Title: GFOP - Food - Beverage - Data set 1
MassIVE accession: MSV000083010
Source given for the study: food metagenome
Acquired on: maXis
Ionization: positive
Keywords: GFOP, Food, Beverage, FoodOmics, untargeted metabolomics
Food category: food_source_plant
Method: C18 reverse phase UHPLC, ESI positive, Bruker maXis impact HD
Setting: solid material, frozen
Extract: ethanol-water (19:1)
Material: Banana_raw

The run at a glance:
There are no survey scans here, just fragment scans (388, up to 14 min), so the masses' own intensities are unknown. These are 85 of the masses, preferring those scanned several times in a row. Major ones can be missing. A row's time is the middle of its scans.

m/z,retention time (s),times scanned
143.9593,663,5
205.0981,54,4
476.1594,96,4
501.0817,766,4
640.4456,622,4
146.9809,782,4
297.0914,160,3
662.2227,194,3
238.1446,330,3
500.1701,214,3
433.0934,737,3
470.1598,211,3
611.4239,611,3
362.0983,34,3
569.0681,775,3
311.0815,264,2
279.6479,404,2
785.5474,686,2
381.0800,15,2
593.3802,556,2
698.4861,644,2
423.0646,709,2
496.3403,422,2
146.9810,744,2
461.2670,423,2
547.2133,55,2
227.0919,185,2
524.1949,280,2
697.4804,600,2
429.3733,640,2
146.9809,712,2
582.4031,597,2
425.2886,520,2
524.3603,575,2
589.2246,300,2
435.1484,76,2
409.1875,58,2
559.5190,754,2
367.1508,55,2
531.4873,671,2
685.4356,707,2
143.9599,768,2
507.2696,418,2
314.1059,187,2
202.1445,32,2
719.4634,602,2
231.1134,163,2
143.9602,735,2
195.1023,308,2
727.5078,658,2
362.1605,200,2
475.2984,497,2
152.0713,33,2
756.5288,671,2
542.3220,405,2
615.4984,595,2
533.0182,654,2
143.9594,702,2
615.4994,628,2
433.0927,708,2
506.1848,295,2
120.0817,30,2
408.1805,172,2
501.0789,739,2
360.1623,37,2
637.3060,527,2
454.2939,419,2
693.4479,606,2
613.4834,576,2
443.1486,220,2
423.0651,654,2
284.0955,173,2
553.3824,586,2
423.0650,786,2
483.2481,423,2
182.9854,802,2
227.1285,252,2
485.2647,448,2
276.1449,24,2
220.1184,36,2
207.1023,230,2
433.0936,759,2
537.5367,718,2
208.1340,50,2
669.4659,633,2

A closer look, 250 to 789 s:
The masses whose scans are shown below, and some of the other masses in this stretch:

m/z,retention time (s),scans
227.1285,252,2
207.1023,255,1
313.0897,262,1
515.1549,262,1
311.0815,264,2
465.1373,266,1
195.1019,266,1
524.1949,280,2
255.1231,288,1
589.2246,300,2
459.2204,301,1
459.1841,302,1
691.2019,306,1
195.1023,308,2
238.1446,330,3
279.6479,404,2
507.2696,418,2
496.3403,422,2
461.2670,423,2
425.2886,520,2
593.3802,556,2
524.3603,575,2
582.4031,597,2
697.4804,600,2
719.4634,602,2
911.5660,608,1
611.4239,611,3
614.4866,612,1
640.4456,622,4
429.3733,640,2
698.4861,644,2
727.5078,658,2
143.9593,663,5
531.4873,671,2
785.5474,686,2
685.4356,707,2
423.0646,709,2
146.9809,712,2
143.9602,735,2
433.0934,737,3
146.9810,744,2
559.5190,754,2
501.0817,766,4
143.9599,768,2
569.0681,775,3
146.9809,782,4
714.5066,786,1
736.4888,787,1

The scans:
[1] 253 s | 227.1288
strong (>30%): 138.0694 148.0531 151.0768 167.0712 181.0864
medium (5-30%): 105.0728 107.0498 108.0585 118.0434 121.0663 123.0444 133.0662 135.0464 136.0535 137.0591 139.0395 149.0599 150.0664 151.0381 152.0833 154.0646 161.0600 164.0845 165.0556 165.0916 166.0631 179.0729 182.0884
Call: Likely formula C12H18O4 ([M+H]+, ion C12H19O4+). Estimated probability 0.75.
Structure candidates for C12H18O4 [M+H]+, most likely first: 1,2-Dimethoxy-4-(1,2-dimethoxyethyl)-benzene, COCC(OC)c1ccc(OC)c(OC)c1 0.04 | 2,3,4-trimethoxy-5-propylphenol, CCCc1cc(O)c(OC)c(OC)c1OC 0.03 | 4-(2,2-dimethoxyethyl)-1,2-dimethoxybenzene, COc1ccc(CC(OC)OC)cc1OC 0.03 | something else 0.90
Peak assignments: 107.0498 = C7H7O+ | 108.0585 = C7H8O+• | 121.0663 = C8H9O+ | 123.0444 = C7H7O2+ | 133.0662 = C9H9O+ | 136.0535 = C8H8O2+• | 138.0694 = C8H10O2+• | 139.0395 = C7H7O3+ (loss of C5H12O) | 148.0531 = C9H8O2+• | 149.0599 = C9H9O2+ | 151.0768 = C9H11O2+ (loss of C3H8O2) | 152.0833 = C9H12O2+• | 161.0600 = C10H9O2+ | 165.0556 = C9H9O3+ | 165.0916 = C10H13O2+ (loss of C2H6O2) | 166.0631 = C9H10O3+• | 167.0712 = C9H11O3+ (loss of C3H8O) | 181.0864 = C10H13O3+ (loss of C2H6O)

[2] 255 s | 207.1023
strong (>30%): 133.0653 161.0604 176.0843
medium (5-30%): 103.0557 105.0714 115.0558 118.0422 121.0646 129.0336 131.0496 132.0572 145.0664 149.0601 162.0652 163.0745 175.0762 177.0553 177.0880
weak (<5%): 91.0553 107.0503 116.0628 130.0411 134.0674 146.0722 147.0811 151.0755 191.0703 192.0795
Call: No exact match. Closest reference: 3,4,5-Trimethoxycinnamic acid, COc1cc(C=CC(=O)O)cc(OC)c1OC ([M+H-H2O]+ 221.0808), shifted by -13.9793 (+H2 -O). That gives C12H15O3+. The formula is firmer than the structure.
Peak assignments: 91.0553 = C7H7+ | 103.0557 = C8H7+ | 105.0714 = C8H9+ | 107.0503 = C7H7O+ | 115.0558 = C9H7+ (loss of C3H8O3) | 121.0646 = C8H9O+ (loss of C4H6O2) | 129.0336 = C9H5O+ | 131.0496 = C9H7O+ (loss of C3H8O2) | 133.0653 = C9H9O+ (loss of C3H6O2) | 145.0664 = C10H9O+ (loss of C2H6O2) | 147.0811 = C10H11O+ (loss of C2H4O2) | 149.0601 = C9H9O2+ (loss of C3H6O) | 161.0604 = C10H9O2+ (loss of C2H6O) | 175.0762 = C11H11O2+ (loss of CH4O) | 176.0843 = C11H12O2+• | 177.0553 = C10H9O3+ (loss of C2H6)

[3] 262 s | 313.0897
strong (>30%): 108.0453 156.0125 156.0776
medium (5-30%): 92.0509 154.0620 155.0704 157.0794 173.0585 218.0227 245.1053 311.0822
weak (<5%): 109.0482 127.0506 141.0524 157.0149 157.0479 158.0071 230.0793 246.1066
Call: Low-mass fragments fit 156.0776 C6H10N3O2+, 108.0453 C6H6NO+, 92.0509 C6H6N+. No confident formula. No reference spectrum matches.

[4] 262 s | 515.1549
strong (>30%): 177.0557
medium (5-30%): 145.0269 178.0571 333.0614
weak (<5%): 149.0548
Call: Ion formula probably C26H27O11+. Estimated probability 0.90.
Structure candidates for C26H28O12 [M+H-H2O]+, most likely first: COc1cc(C=CC(=O)OC2C(O)C(O)C(O)C(OC(=O)C=Cc3ccc(O)c(OC)c3)C2O)ccc1O 0.09 | COc1cc(C=CC(=O)OC2C(O)C(O)C(OC(=O)C=Cc3ccc(O)c(OC)c3)C(O)C2O)ccc1O 0.06 | something else 0.85
Peak assignments: 177.0557 = C10H9O3+ | 333.0614 = C16H13O8+

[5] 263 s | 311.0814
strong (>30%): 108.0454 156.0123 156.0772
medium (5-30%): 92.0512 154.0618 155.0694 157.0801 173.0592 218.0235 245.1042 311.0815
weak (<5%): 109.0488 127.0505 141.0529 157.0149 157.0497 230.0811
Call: [M+H]+ of C12H14N4O4S, probably Sulfadimethoxine, COc1cc(NS(=O)(=O)c2ccc(N)cc2)nc(OC)n1. Estimated probability 0.79. Likely class: Benzene and substituted derivatives.
Structure candidates for C12H14N4O4S [M+H]+, most likely first: Sulfadimethoxine, COc1cc(NS(=O)(=O)c2ccc(N)cc2)nc(OC)n1 0.79 | sulphamoprine, COc1cc(OC)nc(NS(=O)(=O)c2ccc(N)cc2)n1 0.09 | Sulfadoxine, COc1ncnc(NS(=O)(=O)c2ccc(N)cc2)c1OC 0.05 | something else 0.07
Peak assignments: 108.0454 = C6H6NO+ | 154.0618 = C6H8N3O2+ from *Nc1cc(OC)nc(OC)n1 | 156.0123 = C6H6NO2S+ from *S(=O)(=O)c1ccc(N)cc1 | 156.0772 = C6H10N3O2+ from *Nc1cc(OC)nc(OC)n1 | 218.0235 = C6H8N3O4S+ from *S(=O)(=O)Nc1cc(OC)nc(OC)n1 | 245.1042 = C12H13N4O2+ (loss of H2O2S) | 311.0815 = C12H15N4O4S+ (precursor)

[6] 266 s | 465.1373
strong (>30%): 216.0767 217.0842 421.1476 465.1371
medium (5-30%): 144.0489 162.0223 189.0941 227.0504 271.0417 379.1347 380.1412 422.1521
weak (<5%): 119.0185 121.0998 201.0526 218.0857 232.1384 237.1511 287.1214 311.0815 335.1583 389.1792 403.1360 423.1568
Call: Ion formula probably C20H26NaO11+. This scan alone may not settle the call. Estimated probability 0.80.
Peak assignments: 216.0767 = C11H13NaO3+• | 217.0842 = C11H14NaO3+ | 421.1476 = C19H26NaO9+ (loss of CO2) | 465.1371 = C20H26NaO11+ (precursor)

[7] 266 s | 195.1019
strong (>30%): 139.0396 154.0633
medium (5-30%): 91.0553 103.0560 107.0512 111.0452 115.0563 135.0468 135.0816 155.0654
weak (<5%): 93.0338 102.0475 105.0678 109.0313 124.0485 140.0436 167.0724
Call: Composition C11H15O3+; not identified further. Estimated probability 1.00. Likely class: Phenols.
Peak assignments: 91.0553 = C7H7+ | 111.0452 = C6H7O2+ (loss of C5H8O) | 135.0816 = C9H11O+ (loss of C2H4O2) | 139.0396 = C7H7O3+ (loss of C4H8) | 154.0633 = C8H10O3+•

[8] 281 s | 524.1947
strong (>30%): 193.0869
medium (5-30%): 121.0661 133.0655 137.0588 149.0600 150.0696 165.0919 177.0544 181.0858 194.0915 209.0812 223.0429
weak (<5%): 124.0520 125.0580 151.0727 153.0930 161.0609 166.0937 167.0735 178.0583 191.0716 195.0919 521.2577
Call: Ion formula probably C25H34NO9S+. Estimated probability 0.63.
Peak assignments: 121.0661 = C8H9O+ | 133.0655 = C9H9O+ | 149.0600 = C9H9O2+ | 153.0930 = C9H13O2+ | 165.0919 = C10H13O2+ | 191.0716 = C11H11O3+ | 193.0869 = C11H13O3+ | 209.0812 = C11H13O4+

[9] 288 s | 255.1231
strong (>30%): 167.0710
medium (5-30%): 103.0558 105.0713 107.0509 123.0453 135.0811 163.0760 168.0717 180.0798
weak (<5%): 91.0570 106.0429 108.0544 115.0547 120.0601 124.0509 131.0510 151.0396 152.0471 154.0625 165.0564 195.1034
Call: Likely formula C13H18O5 ([M+H]+, ion C13H19O5+). Estimated probability 0.97.
Structure candidates for C13H18O5 [M+H]+, most likely first: COc1cc(CCCOC(C)=O)cc(OC)c1O (in silico) 0.19 | something else 0.81
Peak assignments: 103.0558 = C8H7+ | 105.0713 = C8H9+ | 123.0453 = C7H7O2+ | 131.0510 = C9H7O+ | 135.0811 = C9H11O+ | 163.0760 = C10H11O2+ (loss of C3H8O3) | 167.0710 = C9H11O3+ (loss of C4H8O2)

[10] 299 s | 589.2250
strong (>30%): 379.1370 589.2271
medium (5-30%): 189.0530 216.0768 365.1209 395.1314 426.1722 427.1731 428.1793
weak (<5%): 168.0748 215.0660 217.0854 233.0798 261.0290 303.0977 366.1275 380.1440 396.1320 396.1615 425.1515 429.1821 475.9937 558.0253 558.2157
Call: Likely formula C28H38O12 ([M+Na]+, ion C28H38NaO12+). Estimated probability 0.96.
Peak assignments: 189.0530 = C9H10NaO3+ | 216.0768 = C11H13NaO3+• | 217.0854 = C11H14NaO3+ | 233.0798 = C11H14NaO4+ | 365.1209 = C16H22NaO8+ | 379.1370 = C17H24NaO8+ | 427.1731 = C22H28NaO7+ | 589.2271 = C28H38NaO12+ (precursor)

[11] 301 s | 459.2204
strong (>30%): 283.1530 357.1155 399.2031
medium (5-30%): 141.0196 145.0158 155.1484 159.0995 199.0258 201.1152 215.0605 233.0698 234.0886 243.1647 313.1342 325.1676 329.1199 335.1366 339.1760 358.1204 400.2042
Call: Ion formula probably C20H36NaO10+. This scan alone may not settle the call.

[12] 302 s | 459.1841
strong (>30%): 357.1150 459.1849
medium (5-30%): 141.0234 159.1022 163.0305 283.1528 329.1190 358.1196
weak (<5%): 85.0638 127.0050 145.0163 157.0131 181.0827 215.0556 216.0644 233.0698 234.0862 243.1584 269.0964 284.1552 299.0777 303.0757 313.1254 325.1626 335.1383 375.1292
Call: Ion formula probably C19H32NaO11+. This scan alone may not settle the call.

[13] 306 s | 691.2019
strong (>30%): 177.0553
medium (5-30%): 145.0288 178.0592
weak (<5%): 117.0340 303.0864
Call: Composition C36H35O14+; not identified further. Estimated probability 0.97.
Peak assignments: 145.0288 = C9H5O2+ | 177.0553 = C10H9O3+

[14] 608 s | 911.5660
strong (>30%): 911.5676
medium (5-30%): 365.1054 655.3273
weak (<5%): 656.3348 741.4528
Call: Ion formula probably C47H85NaO13P+. This ion alone may not settle the call. Estimated probability 0.83.
Peak assignments: 365.1054 = C21H17O6+ | 655.3273 = C31H53NaO11P+ | 656.3348 = C31H54NaO11P+• | 911.5676 = C47H85NaO13P+ (precursor)

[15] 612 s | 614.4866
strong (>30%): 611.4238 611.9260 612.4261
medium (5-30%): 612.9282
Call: Ion formula probably C39H65O5+. The selected precursor is its M+1 isotope peak.

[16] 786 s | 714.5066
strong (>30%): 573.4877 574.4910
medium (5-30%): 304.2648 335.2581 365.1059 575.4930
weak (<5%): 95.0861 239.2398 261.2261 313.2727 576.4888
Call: Lipid: PE 34:3 (C39H72NO8P, [M+H]+).
Peak assignments: 239.2398 = C16H31O+ | 304.2648 = C20H34NO+

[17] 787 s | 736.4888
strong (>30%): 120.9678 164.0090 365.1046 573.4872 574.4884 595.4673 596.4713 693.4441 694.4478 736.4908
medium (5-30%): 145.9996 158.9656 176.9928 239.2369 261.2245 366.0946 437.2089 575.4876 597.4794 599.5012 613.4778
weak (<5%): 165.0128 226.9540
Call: Comes out with scan 16, and the two masses fit one molecule, C39H72NO8P, as [M+H]+ there and [M+Na]+ here. The ion is then C39H72NNaO8P+.
Peak assignments: 145.9996 = C2H6NNaO3P+ | 164.0090 = C2H8NNaO4P+ | 176.9928 = C3H7NaO5P+ | 261.2245 = C18H29O+ | 437.2089 = C21H35NaO6P+ | 573.4872 = C35H66NaO4+ | 613.4778 = C37H67NaO3P+ | 694.4478 = C36H66NNaO8P+ (loss of C3H6) | 736.4908 = C39H72NNaO8P+ (precursor)

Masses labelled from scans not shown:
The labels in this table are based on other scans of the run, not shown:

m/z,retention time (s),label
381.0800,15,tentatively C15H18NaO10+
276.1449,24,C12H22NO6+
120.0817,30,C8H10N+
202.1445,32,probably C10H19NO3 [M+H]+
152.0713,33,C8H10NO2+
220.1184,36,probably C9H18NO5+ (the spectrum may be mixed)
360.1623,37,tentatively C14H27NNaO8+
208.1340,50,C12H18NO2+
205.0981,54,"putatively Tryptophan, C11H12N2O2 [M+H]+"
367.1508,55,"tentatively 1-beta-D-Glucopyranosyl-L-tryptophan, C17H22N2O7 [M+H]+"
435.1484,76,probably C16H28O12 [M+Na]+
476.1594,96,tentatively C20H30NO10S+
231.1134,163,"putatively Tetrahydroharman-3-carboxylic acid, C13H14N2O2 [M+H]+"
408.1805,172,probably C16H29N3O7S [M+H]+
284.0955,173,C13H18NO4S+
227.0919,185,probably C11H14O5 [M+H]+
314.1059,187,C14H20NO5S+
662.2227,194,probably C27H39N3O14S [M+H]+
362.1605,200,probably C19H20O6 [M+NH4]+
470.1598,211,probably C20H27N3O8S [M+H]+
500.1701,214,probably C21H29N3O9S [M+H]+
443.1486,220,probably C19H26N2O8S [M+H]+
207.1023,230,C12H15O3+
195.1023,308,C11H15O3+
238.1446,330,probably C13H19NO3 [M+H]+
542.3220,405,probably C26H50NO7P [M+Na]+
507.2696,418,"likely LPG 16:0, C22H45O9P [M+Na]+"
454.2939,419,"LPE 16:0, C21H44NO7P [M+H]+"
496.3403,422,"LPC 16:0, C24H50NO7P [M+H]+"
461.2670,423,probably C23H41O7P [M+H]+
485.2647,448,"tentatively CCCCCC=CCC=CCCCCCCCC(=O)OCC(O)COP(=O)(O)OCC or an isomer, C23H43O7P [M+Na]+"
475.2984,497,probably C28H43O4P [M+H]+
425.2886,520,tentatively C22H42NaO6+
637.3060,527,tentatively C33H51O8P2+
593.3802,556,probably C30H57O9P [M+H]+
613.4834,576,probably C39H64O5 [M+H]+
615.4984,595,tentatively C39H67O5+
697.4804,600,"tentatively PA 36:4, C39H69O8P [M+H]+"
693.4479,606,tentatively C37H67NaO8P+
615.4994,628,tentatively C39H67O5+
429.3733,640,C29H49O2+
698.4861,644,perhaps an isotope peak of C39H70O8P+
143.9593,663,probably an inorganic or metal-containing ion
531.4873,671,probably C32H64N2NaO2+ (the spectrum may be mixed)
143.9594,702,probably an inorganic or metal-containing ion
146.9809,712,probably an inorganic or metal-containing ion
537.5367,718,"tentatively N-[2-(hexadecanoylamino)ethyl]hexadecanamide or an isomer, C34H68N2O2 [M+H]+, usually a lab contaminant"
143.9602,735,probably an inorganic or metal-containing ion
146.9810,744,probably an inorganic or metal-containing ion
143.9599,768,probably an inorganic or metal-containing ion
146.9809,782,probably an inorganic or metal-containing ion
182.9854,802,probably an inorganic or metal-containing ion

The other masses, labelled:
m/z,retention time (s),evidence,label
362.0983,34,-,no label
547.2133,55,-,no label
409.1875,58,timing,probably [2M+H]+ of the molecule that gives 205.0981 (putatively Tryptophan)
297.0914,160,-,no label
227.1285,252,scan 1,probably C12H18O4 [M+H]+
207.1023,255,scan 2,C12H15O3+
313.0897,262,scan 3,no label
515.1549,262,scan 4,tentatively C26H27O11+
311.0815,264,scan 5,"likely Sulfadimethoxine, C12H14N4O4S [M+H]+, often an added standard"
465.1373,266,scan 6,tentatively C20H26NaO11+
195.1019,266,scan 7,C11H15O3+
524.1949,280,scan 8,tentatively C25H34NO9S+
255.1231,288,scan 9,probably C13H18O5 [M+H]+
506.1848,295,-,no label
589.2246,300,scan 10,probably C28H38O12 [M+Na]+
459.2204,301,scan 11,tentatively C20H36NaO10+
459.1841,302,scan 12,tentatively C19H32NaO11+
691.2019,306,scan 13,C36H35O14+
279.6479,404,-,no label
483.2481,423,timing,probably [M+Na]+ of the molecule that gives 461.2670 (C23H41O7P)
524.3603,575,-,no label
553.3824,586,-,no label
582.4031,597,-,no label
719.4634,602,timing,probably [M+Na]+ of the molecule that gives 697.4804 (tentatively PA 36:4)
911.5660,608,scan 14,tentatively C47H85NaO13P+
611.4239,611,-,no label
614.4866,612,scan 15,perhaps an isotope peak of C39H65O5+
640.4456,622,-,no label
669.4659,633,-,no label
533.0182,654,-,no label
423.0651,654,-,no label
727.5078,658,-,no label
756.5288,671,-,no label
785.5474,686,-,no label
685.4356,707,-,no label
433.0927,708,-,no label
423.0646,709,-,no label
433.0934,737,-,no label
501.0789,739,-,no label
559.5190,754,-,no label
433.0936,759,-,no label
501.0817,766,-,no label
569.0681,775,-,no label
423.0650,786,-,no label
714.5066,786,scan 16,"PE 34:3, C39H72NO8P [M+H]+"
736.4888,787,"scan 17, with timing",probably [M+Na]+ of the molecule that gives 714.5066 (PE 34:3)

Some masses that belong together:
- At 54 s, 2 masses probably come from one molecule, putatively Tryptophan (C11H12N2O2): 205.0981 [M+H]+ and 409.1875 [2M+H]+.
- At 423 s, 2 masses probably come from one molecule, C23H41O7P: 461.2670 [M+H]+ and 483.2481 [M+Na]+.
- At 600 s, 2 masses probably come from one molecule, tentatively PA 36:4 (C39H69O8P): 697.4804 [M+H]+ and 719.4634 [M+Na]+.
- At 786 s, 2 masses probably come from one molecule, PE 34:3 (C39H72NO8P): 714.5066 [M+H]+ and 736.4888 [M+Na]+.